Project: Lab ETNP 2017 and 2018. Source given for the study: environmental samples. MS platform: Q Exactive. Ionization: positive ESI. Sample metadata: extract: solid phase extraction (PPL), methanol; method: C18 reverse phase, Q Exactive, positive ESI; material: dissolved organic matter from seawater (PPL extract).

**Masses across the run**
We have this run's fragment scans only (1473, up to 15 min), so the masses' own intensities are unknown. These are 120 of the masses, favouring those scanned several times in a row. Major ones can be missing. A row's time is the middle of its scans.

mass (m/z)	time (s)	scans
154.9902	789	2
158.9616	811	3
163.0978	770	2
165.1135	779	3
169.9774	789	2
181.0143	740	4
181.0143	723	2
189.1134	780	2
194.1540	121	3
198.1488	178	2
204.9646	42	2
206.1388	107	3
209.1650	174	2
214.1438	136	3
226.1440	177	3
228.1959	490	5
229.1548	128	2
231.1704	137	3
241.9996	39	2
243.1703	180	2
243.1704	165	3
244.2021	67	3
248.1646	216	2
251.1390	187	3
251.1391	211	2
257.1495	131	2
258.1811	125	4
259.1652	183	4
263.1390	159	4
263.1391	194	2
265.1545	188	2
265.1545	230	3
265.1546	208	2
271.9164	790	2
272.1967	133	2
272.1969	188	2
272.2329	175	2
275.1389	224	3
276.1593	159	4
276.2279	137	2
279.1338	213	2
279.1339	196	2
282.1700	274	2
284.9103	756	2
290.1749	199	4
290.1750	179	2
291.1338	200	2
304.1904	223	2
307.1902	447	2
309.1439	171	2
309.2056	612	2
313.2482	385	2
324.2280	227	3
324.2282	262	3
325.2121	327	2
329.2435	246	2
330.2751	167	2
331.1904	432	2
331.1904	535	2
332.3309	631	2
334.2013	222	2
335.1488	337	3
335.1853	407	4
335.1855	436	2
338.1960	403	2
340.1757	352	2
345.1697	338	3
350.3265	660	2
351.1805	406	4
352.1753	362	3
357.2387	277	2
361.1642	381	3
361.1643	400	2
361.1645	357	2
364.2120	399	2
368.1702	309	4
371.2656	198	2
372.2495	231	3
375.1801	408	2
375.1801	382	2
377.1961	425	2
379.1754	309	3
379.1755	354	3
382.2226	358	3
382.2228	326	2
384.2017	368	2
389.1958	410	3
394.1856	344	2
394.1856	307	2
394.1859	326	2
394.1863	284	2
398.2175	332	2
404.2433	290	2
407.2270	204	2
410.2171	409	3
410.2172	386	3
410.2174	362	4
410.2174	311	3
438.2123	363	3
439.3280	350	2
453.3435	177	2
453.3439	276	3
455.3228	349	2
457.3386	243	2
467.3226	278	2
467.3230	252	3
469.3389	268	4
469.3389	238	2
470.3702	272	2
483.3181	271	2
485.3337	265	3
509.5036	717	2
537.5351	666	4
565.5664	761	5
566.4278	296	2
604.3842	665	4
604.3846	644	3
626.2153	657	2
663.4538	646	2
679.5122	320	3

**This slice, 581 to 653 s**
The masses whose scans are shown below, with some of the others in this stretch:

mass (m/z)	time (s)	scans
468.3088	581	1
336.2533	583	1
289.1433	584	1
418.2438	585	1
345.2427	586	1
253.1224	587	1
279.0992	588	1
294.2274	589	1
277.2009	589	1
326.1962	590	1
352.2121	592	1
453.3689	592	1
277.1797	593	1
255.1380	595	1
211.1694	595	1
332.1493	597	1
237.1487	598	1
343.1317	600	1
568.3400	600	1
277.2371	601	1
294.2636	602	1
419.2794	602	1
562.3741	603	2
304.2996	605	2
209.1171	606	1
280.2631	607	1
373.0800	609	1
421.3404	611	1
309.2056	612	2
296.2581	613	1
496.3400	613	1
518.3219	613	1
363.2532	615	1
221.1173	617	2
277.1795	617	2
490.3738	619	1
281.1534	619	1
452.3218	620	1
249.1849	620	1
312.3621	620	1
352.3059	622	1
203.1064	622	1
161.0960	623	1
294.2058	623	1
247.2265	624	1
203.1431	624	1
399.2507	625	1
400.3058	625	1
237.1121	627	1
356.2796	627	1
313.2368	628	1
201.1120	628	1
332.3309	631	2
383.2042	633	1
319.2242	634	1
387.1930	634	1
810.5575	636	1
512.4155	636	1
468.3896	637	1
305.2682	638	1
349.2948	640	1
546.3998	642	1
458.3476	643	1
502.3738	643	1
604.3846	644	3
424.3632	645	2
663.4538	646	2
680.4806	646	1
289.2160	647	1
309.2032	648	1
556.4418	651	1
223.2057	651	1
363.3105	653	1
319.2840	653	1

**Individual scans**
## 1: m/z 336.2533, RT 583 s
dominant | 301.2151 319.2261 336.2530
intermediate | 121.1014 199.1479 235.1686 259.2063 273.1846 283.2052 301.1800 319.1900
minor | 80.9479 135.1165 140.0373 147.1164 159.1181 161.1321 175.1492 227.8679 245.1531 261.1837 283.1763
Likely formula C20H30O3 ([M+NH4]+, ion C20H34NO3+). Confidence 0.95.
Peaks: 121.1014 = C9H13+; 135.1165 = C10H15+; 235.1686 = C15H23O2+; 259.2063 = C18H27O+ loss of C2H7NO2; 273.1846 = C18H25O2+; 283.2052 = C20H27O+ loss of 2 H2O + NH3; 301.2151 = C20H29O2+ loss of H2O + NH3; 319.2261 = C20H31O3+ loss of NH3; 336.2530 = C20H34NO3+ precursor

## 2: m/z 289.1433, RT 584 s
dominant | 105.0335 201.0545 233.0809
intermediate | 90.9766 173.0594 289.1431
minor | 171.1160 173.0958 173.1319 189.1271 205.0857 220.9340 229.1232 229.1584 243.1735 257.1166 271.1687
The ion is C17H21O4+. Confidence 0.99.
Peaks: 105.0335 = C7H5O+; 173.0594 = C11H9O2+; 173.0958 = C12H13O+; 189.1271 = C13H17O+; 201.0545 = C12H9O3+ loss of C5H12O; 205.0857 = C12H13O3+ loss of C5H8O; 229.1232 = C15H17O2+ loss of C2H4O2; 233.0809 = C13H13O4+ loss of C4H8; 289.1431 = C17H21O4+ precursor

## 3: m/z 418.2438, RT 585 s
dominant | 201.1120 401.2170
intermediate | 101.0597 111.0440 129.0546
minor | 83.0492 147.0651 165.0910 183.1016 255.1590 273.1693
The ion is C20H36NO8+. Confidence 1.00. Likely class: Carboxylic acids and derivatives.
Peaks: 101.0597 = C5H9O2+; 111.0440 = C6H7O2+; 129.0546 = C6H9O3+; 147.0651 = C6H11O4+; 183.1016 = C10H15O3+; 201.1120 = C10H17O4+; 255.1590 = C14H23O4+; 273.1693 = C14H25O5+; 401.2170 = C20H33O8+ loss of NH3

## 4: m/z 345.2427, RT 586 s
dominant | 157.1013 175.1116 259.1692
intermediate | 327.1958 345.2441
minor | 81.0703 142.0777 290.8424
The ion is C22H33O3+. Confidence 0.98.
Peaks: 81.0703 = C6H9+; 157.1013 = C12H13+; 175.1116 = C12H15O+; 259.1692 = C17H23O2+ loss of C5H10O; 345.2441 = C22H33O3+ precursor

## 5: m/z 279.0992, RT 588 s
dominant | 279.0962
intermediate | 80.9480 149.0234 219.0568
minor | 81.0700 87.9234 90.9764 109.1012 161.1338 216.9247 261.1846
By mass alone: 109.1012 C8H13+, 81.0700 C6H9+. No formula scored well. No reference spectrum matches.

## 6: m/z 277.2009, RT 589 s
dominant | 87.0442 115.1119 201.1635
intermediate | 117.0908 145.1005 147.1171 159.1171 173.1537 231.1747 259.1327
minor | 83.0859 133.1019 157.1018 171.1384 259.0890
Likely formula C14H28O5 ([M+H]+, ion C14H29O5+). Confidence 0.92.
Peaks: 83.0859 = C6H11+; 87.0442 = C4H7O2+; 115.1119 = C7H15O+; 117.0908 = C6H13O2+; 133.1019 = C10H13+; 145.1005 = C11H13+; 147.1171 = C11H15+; 159.1171 = C12H15+; 171.1384 = C10H19O2+; 173.1537 = C10H21O2+

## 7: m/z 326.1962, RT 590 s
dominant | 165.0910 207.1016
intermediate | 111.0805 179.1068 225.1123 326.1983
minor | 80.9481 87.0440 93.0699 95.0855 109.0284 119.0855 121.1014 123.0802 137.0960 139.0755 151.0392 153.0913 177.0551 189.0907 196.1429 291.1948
The ion is C17H28NO5+. Confidence 0.95.
Peaks: 111.0805 = C7H11O+; 119.0855 = C9H11+; 137.0960 = C9H13O+; 151.0392 = C8H7O3+; 165.0910 = C10H13O2+; 177.0551 = C10H9O3+; 179.1068 = C11H15O2+; 207.1016 = C12H15O3+; 225.1123 = C12H17O4+; 326.1983 = C17H28NO5+ precursor

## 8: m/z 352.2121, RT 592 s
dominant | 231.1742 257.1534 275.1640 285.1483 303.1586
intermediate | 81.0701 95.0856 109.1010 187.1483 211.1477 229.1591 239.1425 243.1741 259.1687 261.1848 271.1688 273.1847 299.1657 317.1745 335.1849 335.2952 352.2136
The ion is C19H30NO5+. Confidence 1.00.
Peaks: 81.0701 = C6H9+; 95.0856 = C7H11+; 109.1010 = C8H13+; 187.1483 = C14H19+; 211.1477 = C16H19+; 229.1591 = C16H21O+; 231.1742 = C16H23O+; 239.1425 = C17H19O+; 243.1741 = C17H23O+; 257.1534 = C17H21O2+; 259.1687 = C17H23O2+ loss of C2H7NO3; 261.1848 = C17H25O2+ loss of C2H5NO3; 271.1688 = C18H23O2+; 273.1847 = C18H25O2+ loss of CH5NO3; 275.1640 = C17H23O3+ loss of C2H7NO2; 285.1483 = C18H21O3+; 303.1586 = C18H23O4+; 317.1745 = C19H25O4+ loss of H2O + NH3; 335.1849 = C19H27O5+ loss of NH3; 352.2136 = C19H30NO5+ precursor

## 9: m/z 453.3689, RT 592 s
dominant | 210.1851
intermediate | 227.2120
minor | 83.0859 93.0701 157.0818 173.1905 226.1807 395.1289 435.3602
Tentative composition C26H49N2O4+. Confidence 0.85.
Peaks: 210.1851 = C13H24NO+; 226.1807 = C13H24NO2+; 227.2120 = C13H27N2O+

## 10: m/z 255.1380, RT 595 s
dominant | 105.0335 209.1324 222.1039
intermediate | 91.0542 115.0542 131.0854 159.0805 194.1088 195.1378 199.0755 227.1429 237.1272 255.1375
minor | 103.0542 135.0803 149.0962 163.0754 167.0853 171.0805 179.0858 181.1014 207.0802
The ion is C17H19O2+. Confidence 1.00.
Peaks: 91.0542 = C7H7+; 105.0335 = C7H5O+; 115.0542 = C9H7+; 131.0854 = C10H11+; 135.0803 = C9H11O+; 149.0962 = C10H13O+; 159.0805 = C11H11O+ loss of C6H8O; 163.0754 = C10H11O2+ loss of C7H8; 167.0853 = C13H11+ loss of C4H8O2; 171.0805 = C12H11O+ loss of C5H8O; 179.0858 = C14H11+ loss of C3H8O2; 181.1014 = C14H13+ loss of C3H6O2; 194.1088 = C15H14+•; 199.0755 = C13H11O2+ loss of C4H8; 209.1324 = C16H17+ loss of CH2O2; 222.1039 = C16H14O+•; 227.1429 = C16H19O+ loss of CO; 237.1272 = C17H17O+ loss of H2O; 255.1375 = C17H19O2+ precursor

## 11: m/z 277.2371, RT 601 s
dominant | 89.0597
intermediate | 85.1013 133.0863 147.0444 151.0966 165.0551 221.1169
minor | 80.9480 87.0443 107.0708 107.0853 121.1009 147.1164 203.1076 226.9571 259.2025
[M+H]+ of C15H32O4; best candidate, uncertain: 2-[2-(2-nonoxyethoxy)ethoxy]ethanol, CCCCCCCCCOCCOCCOCCO. Confidence 0.61. Likely class: Organooxygen compounds.
Structure candidates for C15H32O4 [M+H]+, most likely first: 2-[2-(2-nonoxyethoxy)ethoxy]ethanol, CCCCCCCCCOCCOCCOCCO (61%); not listed (39%)
Peaks: 85.1013 = C6H13+; 87.0443 = C4H7O2+; 151.0966 = C6H15O4+

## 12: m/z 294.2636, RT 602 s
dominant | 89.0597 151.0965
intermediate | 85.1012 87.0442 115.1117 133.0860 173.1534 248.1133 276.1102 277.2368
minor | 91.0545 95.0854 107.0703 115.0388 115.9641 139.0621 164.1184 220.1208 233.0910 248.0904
Elutes with scan 11, and the two masses fit one molecule, C15H32O4, as [M+H]+ there and [M+NH4]+ here. The ion is then C15H36NO4+.
Structure candidates for C15H32O4 [M+NH4]+, most likely first: 2-[2-(2-nonoxyethoxy)ethoxy]ethanol, CCCCCCCCCOCCOCCOCCO (45%); 2-[2-[2-(7-methyloctoxy)ethoxy]ethoxy]ethanol, CC(C)CCCCCCOCCOCCOCCO (4%); not listed (51%)
Peaks: 85.1012 = C6H13+; 87.0442 = C4H7O2+; 107.0703 = C4H11O3+; 115.1117 = C7H15O+; 151.0965 = C6H15O4+; 277.2368 = C15H33O4+ loss of NH3

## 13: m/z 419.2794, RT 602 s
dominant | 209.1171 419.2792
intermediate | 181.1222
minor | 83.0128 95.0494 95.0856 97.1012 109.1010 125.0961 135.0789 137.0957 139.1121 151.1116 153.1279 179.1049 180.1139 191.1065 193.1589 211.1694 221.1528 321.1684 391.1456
The ion is C25H39O5+. Confidence 1.00. Likely class: Prenol lipids.
Peaks: 97.1012 = C7H13+; 125.0961 = C8H13O+; 137.0957 = C9H13O+; 139.1121 = C9H15O+; 181.1222 = C11H17O2+; 191.1065 = C12H15O2+; 209.1171 = C12H17O3+; 211.1694 = C13H23O2+; 221.1528 = C14H21O2+; 321.1684 = C18H25O5+ loss of C7H14; 419.2792 = C25H39O5+ precursor

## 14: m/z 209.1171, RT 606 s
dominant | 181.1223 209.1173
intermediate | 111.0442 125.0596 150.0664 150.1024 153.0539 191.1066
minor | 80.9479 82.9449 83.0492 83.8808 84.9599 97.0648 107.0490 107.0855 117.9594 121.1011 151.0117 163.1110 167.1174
The ion is C12H17O3+. Confidence 0.99.
Peaks: 83.0492 = C5H7O+; 97.0648 = C6H9O+; 107.0490 = C7H7O+; 107.0855 = C8H11+; 111.0442 = C6H7O2+ loss of C6H10O; 121.1011 = C9H13+ loss of C3H4O3; 125.0596 = C7H9O2+ loss of C5H8O; 153.0539 = C8H9O3+ loss of C4H8; 163.1110 = C11H15O+ loss of CH2O2; 181.1223 = C11H17O2+ loss of CO; 191.1066 = C12H15O2+ loss of H2O; 209.1173 = C12H17O3+ precursor

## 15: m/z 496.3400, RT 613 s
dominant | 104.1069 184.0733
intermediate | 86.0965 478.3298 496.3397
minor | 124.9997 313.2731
[M+H]+ of LPC 16:0, C24H50NO7P (rule-based lipid annotation). The spectrum gives chain length, not branching or attachment site.
Peaks: 86.0965 = C5H12N+; 104.1069 = C5H14NO+; 124.9997 = C2H6O4P+; 184.0733 = C5H15NO4P+; 478.3298 = C24H49NO6P+ loss of H2O; 496.3397 = C24H51NO7P+ precursor

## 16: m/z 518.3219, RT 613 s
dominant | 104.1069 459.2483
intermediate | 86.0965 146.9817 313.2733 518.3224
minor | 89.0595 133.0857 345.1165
Appears at about the same time as scan 15, and the two masses fit one molecule, C24H50NO7P, as [M+H]+ there and [M+Na]+ here. Lipid LPC 16:0 (C24H50NO7P, [M+Na]+), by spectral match.
Peaks: 86.0965 = C5H12N+; 104.1069 = C5H14NO+; 146.9817 = C2H5NaO4P+; 313.2733 = C19H37O3+; 459.2483 = C21H41NaO7P+ loss of C3H9N; 518.3224 = C24H50NNaO7P+ precursor

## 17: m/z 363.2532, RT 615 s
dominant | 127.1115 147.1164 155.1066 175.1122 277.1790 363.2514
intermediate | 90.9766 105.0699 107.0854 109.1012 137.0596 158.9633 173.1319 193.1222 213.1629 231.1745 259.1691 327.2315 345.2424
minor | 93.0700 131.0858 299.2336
The ion is C22H35O4+. Confidence 1.00.
Peaks: 93.0700 = C7H9+; 105.0699 = C8H9+; 107.0854 = C8H11+; 109.1012 = C8H13+; 127.1115 = C8H15O+; 131.0858 = C10H11+; 137.0596 = C8H9O2+; 147.1164 = C11H15+; 155.1066 = C9H15O2+; 173.1319 = C13H17+; 175.1122 = C12H15O+; 193.1222 = C12H17O2+; 213.1629 = C16H21+; 231.1745 = C16H23O+; 259.1691 = C17H23O2+; 277.1790 = C17H25O3+ loss of C5H10O; 327.2315 = C22H31O2+ loss of 2 H2O; 345.2424 = C22H33O3+ loss of H2O; 363.2514 = C22H35O4+ precursor

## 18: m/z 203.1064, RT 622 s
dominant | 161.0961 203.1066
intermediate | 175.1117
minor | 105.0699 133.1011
The ion is C13H15O2+. Confidence 1.00.
Peaks: 161.0961 = C11H13O+ loss of C2H2O; 175.1117 = C12H15O+ loss of CO; 203.1066 = C13H15O2+ precursor

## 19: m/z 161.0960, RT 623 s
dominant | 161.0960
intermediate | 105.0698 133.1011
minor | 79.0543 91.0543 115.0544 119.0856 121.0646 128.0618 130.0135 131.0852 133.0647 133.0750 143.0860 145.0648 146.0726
The ion is C11H13O+. Confidence 1.00.
Peaks: 91.0543 = C7H7+ loss of C4H6O; 105.0698 = C8H9+ loss of C3H4O; 115.0544 = C9H7+ loss of C2H6O; 119.0856 = C9H11+ loss of C2H2O; 121.0646 = C8H9O+ loss of C3H4; 128.0618 = C10H8+•; 131.0852 = C10H11+ loss of CH2O; 133.0647 = C9H9O+ loss of C2H4; 133.1011 = C10H13+ loss of CO; 145.0648 = C10H9O+ loss of CH4; 146.0726 = C10H10O+•; 161.0960 = C11H13O+ precursor

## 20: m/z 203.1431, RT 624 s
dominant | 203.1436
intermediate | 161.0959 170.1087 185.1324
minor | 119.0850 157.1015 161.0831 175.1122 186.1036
The ion is C14H19O+. Confidence 1.00.
Peaks: 119.0850 = C9H11+ loss of C5H8O; 157.1015 = C12H13+ loss of C2H6O; 161.0959 = C11H13O+ loss of C3H6; 170.1087 = C13H14+•; 175.1122 = C12H15O+ loss of C2H4; 185.1324 = C14H17+ loss of H2O; 203.1436 = C14H19O+ precursor

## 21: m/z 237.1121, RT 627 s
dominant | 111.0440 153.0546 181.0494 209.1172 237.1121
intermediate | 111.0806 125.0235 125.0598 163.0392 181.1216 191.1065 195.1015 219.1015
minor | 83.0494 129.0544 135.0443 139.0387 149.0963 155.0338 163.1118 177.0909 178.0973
The ion is C13H17O4+. Confidence 0.99.
Peaks: 83.0494 = C5H7O+; 111.0440 = C6H7O2+; 111.0806 = C7H11O+; 125.0235 = C6H5O3+; 125.0598 = C7H9O2+; 129.0544 = C6H9O3+; 135.0443 = C8H7O2+; 139.0387 = C7H7O3+ loss of C6H10O; 149.0963 = C10H13O+ loss of C3H4O3; 153.0546 = C8H9O3+ loss of C5H8O; 155.0338 = C7H7O4+ loss of C6H10; 163.0392 = C9H7O3+ loss of C4H10O; 163.1118 = C11H15O+ loss of C2H2O3; 177.0909 = C11H13O2+ loss of C2H4O2; 181.0494 = C9H9O4+ loss of C4H8; 181.1216 = C11H17O2+ loss of C2O2; 191.1065 = C12H15O2+ loss of CH2O2; 195.1015 = C11H15O3+ loss of C2H2O; 209.1172 = C12H17O3+ loss of CO; 219.1015 = C13H15O3+ loss of H2O; 237.1121 = C13H17O4+ precursor

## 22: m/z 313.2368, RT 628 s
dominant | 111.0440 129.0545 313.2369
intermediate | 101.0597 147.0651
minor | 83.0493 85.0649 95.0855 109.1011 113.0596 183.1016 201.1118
The ion is C18H33O4+. Confidence 1.00. Likely class: Fatty Acyls.
Peaks: 83.0493 = C5H7O+; 85.0649 = C5H9O+; 101.0597 = C5H9O2+; 111.0440 = C6H7O2+; 129.0545 = C6H9O3+; 147.0651 = C6H11O4+; 183.1016 = C10H15O3+; 201.1118 = C10H17O4+; 313.2369 = C18H33O4+ precursor

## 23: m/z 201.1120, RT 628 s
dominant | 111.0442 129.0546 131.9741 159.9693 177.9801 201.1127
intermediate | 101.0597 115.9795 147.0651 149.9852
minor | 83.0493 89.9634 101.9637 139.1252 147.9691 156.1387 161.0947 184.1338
The ion is C10H17O4+. Possibly formed in the source.

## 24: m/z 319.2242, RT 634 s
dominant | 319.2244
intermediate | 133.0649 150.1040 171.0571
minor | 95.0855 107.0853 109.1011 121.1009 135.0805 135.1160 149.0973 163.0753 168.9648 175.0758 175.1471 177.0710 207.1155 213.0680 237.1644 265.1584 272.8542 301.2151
The ion is C18H32NaO3+. Another ion of the same compound would help confirm this. Confidence 0.97.
Peaks: 95.0855 = C7H11+; 107.0853 = C8H11+; 109.1011 = C8H13+; 121.1009 = C9H13+; 133.0649 = C9H9O+; 135.0805 = C9H11O+; 135.1160 = C10H15+; 150.1040 = C10H14O+•; 319.2244 = C18H32NaO3+ precursor

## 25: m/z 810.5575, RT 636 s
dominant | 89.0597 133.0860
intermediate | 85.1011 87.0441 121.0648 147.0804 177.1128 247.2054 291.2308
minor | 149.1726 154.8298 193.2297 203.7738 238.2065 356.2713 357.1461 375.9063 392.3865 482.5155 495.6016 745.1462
Likely formula C41H76O14 ([M+NH4]+, ion C41H80NO14+). Confidence 0.93. Likely class: Phenol ethers.
Structure candidates for C41H76O14 [M+NH4]+, most likely first: CCCCCCCCCc1ccc(OCCOCCOCCOCCOCCOCCOCCOCCOCCOCCOCCOCCOCCO)cc1 (44%); CCCCCC(C)(CC)c1ccc(OCCOCCOCCOCCOCCOCCOCCOCCOCCOCCOCCOCCOCCO)cc1 (4%); CCCCCCC(C)(C)c1ccc(OCCOCCOCCOCCOCCOCCOCCOCCOCCOCCOCCOCCOCCO)cc1 (4%); CCC(C)CCC(CC)c1ccc(OCCOCCOCCOCCOCCOCCOCCOCCOCCOCCOCCOCCOCCO)cc1 (3%); not listed (45%)
Peaks: 85.1011 = C6H13+; 87.0441 = C4H7O2+; 89.0597 = C4H9O2+; 121.0648 = C8H9O+; 133.0860 = C6H13O3+; 147.0804 = C10H11O+; 177.1128 = C8H17O4+; 247.2054 = C17H27O+; 291.2308 = C19H31O2+

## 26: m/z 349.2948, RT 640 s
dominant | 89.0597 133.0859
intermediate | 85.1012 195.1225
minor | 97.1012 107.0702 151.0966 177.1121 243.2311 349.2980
The ion is C19H41O5+. Confidence 1.00. Likely class: Organooxygen compounds.
Peaks: 85.1012 = C6H13+; 107.0702 = C4H11O3+; 151.0966 = C6H15O4+; 195.1225 = C8H19O5+; 349.2980 = C19H41O5+ precursor

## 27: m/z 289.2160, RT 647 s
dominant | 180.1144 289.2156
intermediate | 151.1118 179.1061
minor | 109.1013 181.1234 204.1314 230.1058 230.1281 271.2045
Tentative composition C19H29O2+. Confidence 0.57.
Peaks: 109.1013 = C8H13+; 151.1118 = C10H15O+; 179.1061 = C11H15O2+; 180.1144 = C11H16O2+•; 289.2156 = C19H29O2+ precursor

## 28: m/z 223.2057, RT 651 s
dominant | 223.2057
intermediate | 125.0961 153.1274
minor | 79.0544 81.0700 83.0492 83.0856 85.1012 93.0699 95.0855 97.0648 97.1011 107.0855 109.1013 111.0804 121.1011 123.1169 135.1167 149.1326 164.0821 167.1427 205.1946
The ion is C15H27O+. Confidence 1.00.
Peaks: 79.0544 = C6H7+; 81.0700 = C6H9+; 83.0492 = C5H7O+; 83.0856 = C6H11+; 85.1012 = C6H13+; 93.0699 = C7H9+; 95.0855 = C7H11+; 97.0648 = C6H9O+; 97.1011 = C7H13+; 107.0855 = C8H11+; 109.1013 = C8H13+; 111.0804 = C7H11O+; 121.1011 = C9H13+; 125.0961 = C8H13O+ loss of C7H14; 135.1167 = C10H15+ loss of C5H12O; 153.1274 = C10H17O+ loss of C5H10; 167.1427 = C11H19O+ loss of C4H8; 223.2057 = C15H27O+ precursor

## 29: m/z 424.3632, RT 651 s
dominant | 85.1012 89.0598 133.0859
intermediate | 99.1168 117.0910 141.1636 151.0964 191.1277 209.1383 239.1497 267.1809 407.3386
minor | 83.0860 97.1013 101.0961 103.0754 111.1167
Likely formula C22H46O6 ([M+NH4]+, ion C22H50NO6+). Confidence 0.98. Likely class: Organooxygen compounds.
Structure candidates for C22H46O6 [M+NH4]+, most likely first: CCCCCCCCCCOCC(C)OCC(C)OCCOCCOCCO (in silico) (17%); not listed (83%)
Peaks: 85.1012 = C6H13+; 99.1168 = C7H15+; 117.0910 = C6H13O2+; 141.1636 = C10H21+; 151.0964 = C6H15O4+; 191.1277 = C9H19O4+; 209.1383 = C9H21O5+; 239.1497 = C10H23O6+; 267.1809 = C12H27O6+

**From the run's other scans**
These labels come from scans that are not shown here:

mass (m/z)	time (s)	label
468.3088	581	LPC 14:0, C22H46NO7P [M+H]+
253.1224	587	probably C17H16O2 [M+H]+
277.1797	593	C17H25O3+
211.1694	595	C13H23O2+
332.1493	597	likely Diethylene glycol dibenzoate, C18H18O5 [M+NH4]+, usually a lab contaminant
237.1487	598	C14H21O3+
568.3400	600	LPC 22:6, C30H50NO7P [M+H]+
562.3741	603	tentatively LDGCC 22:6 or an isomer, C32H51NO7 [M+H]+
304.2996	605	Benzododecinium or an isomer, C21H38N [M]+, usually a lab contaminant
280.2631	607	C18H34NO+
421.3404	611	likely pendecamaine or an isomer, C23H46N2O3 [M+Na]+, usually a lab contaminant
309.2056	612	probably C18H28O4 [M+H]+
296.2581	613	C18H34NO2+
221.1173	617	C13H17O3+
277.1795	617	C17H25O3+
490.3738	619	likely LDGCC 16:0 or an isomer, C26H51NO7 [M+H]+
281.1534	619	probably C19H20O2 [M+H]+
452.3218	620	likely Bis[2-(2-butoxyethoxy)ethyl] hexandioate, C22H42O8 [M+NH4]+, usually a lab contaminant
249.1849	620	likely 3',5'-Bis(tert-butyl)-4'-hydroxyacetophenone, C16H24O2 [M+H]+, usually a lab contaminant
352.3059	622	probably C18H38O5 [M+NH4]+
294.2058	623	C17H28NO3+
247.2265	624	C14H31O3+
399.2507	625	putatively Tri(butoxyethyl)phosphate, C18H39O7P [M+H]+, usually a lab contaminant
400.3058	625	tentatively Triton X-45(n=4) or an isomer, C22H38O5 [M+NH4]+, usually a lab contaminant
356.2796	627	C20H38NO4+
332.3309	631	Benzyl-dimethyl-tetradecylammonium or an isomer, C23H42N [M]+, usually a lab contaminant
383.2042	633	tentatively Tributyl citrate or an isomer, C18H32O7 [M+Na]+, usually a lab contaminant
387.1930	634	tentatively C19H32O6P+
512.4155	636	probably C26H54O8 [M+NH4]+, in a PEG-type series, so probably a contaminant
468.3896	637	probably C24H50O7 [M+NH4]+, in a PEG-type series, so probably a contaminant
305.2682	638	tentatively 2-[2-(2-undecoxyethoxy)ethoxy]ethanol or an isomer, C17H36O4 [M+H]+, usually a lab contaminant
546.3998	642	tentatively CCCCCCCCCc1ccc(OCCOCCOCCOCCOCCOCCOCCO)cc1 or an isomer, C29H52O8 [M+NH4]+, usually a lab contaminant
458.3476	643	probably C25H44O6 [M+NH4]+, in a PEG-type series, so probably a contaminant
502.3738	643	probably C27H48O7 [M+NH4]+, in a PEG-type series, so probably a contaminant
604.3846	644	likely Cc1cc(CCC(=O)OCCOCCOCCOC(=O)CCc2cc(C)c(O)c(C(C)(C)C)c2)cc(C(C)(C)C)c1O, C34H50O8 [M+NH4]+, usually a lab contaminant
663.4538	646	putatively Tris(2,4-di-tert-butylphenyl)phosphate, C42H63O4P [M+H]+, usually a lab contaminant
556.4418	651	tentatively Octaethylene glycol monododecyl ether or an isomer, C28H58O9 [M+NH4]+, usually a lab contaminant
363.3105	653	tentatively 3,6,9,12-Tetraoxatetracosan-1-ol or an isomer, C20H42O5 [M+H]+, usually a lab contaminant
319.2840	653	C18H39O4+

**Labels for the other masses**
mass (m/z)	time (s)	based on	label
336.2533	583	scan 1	probably C20H30O3 [M+NH4]+
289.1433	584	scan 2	C17H21O4+
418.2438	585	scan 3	C20H36NO8+
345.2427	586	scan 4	C22H33O3+
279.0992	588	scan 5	no label
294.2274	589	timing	probably [M+NH4]+ of the molecule that gives 277.2009 (C14H28O5)
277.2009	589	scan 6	probably C14H28O5 [M+H]+
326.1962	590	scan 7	C17H28NO5+
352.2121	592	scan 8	C19H30NO5+
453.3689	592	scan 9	tentatively C26H49N2O4+
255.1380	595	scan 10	C17H19O2+
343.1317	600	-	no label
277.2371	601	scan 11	tentatively 2-[2-(2-nonoxyethoxy)ethoxy]ethanol, C15H32O4 [M+H]+, usually a lab contaminant
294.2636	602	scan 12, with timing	probably [M+NH4]+ of the molecule that gives 277.2371 (tentatively 2-[2-(2-nonoxyethoxy)ethoxy]ethanol), usually a lab contaminant
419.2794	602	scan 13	C25H39O5+
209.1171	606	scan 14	C12H17O3+
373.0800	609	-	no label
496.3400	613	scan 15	LPC 16:0, C24H50NO7P [M+H]+
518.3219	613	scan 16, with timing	probably [M+Na]+ of the molecule that gives 496.3400 (LPC 16:0)
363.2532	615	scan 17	C22H35O4+
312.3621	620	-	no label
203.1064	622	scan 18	C13H15O2+
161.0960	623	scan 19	C11H13O+
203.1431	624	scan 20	C14H19O+
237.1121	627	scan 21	C13H17O4+
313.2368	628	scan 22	C18H33O4+
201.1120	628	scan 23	probably C10H17O4+
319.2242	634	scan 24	probably C18H32NaO3+
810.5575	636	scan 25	probably C41H76O14 [M+NH4]+
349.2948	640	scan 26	C19H41O5+
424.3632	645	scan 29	probably C22H46O6 [M+NH4]+, in a PEG-type series, so probably a contaminant
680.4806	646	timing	probably [M+NH4]+ of the molecule that gives 663.4538 (putatively Tris(2,4-di-tert-butylphenyl)phosphate), usually a lab contaminant
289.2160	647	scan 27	tentatively C19H29O2+
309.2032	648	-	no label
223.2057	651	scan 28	C15H27O+

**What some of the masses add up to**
- At 589 s, 2 masses probably come from one molecule, C14H28O5: 277.2009 [M+H]+ and 294.2274 [M+NH4]+.
- At 601 s, 2 masses probably come from one molecule, tentatively 2-[2-(2-nonoxyethoxy)ethoxy]ethanol (C15H32O4), usually a lab contaminant: 277.2371 [M+H]+ and 294.2636 [M+NH4]+.
- At 613 s, 2 masses probably come from one molecule, LPC 16:0 (C24H50NO7P): 496.3400 [M+H]+ and 518.3219 [M+Na]+.
- At 646 s, 2 masses probably come from one molecule, putatively Tris(2,4-di-tert-butylphenyl)phosphate (C42H63O4P), usually a lab contaminant: 663.4538 [M+H]+ and 680.4806 [M+NH4]+.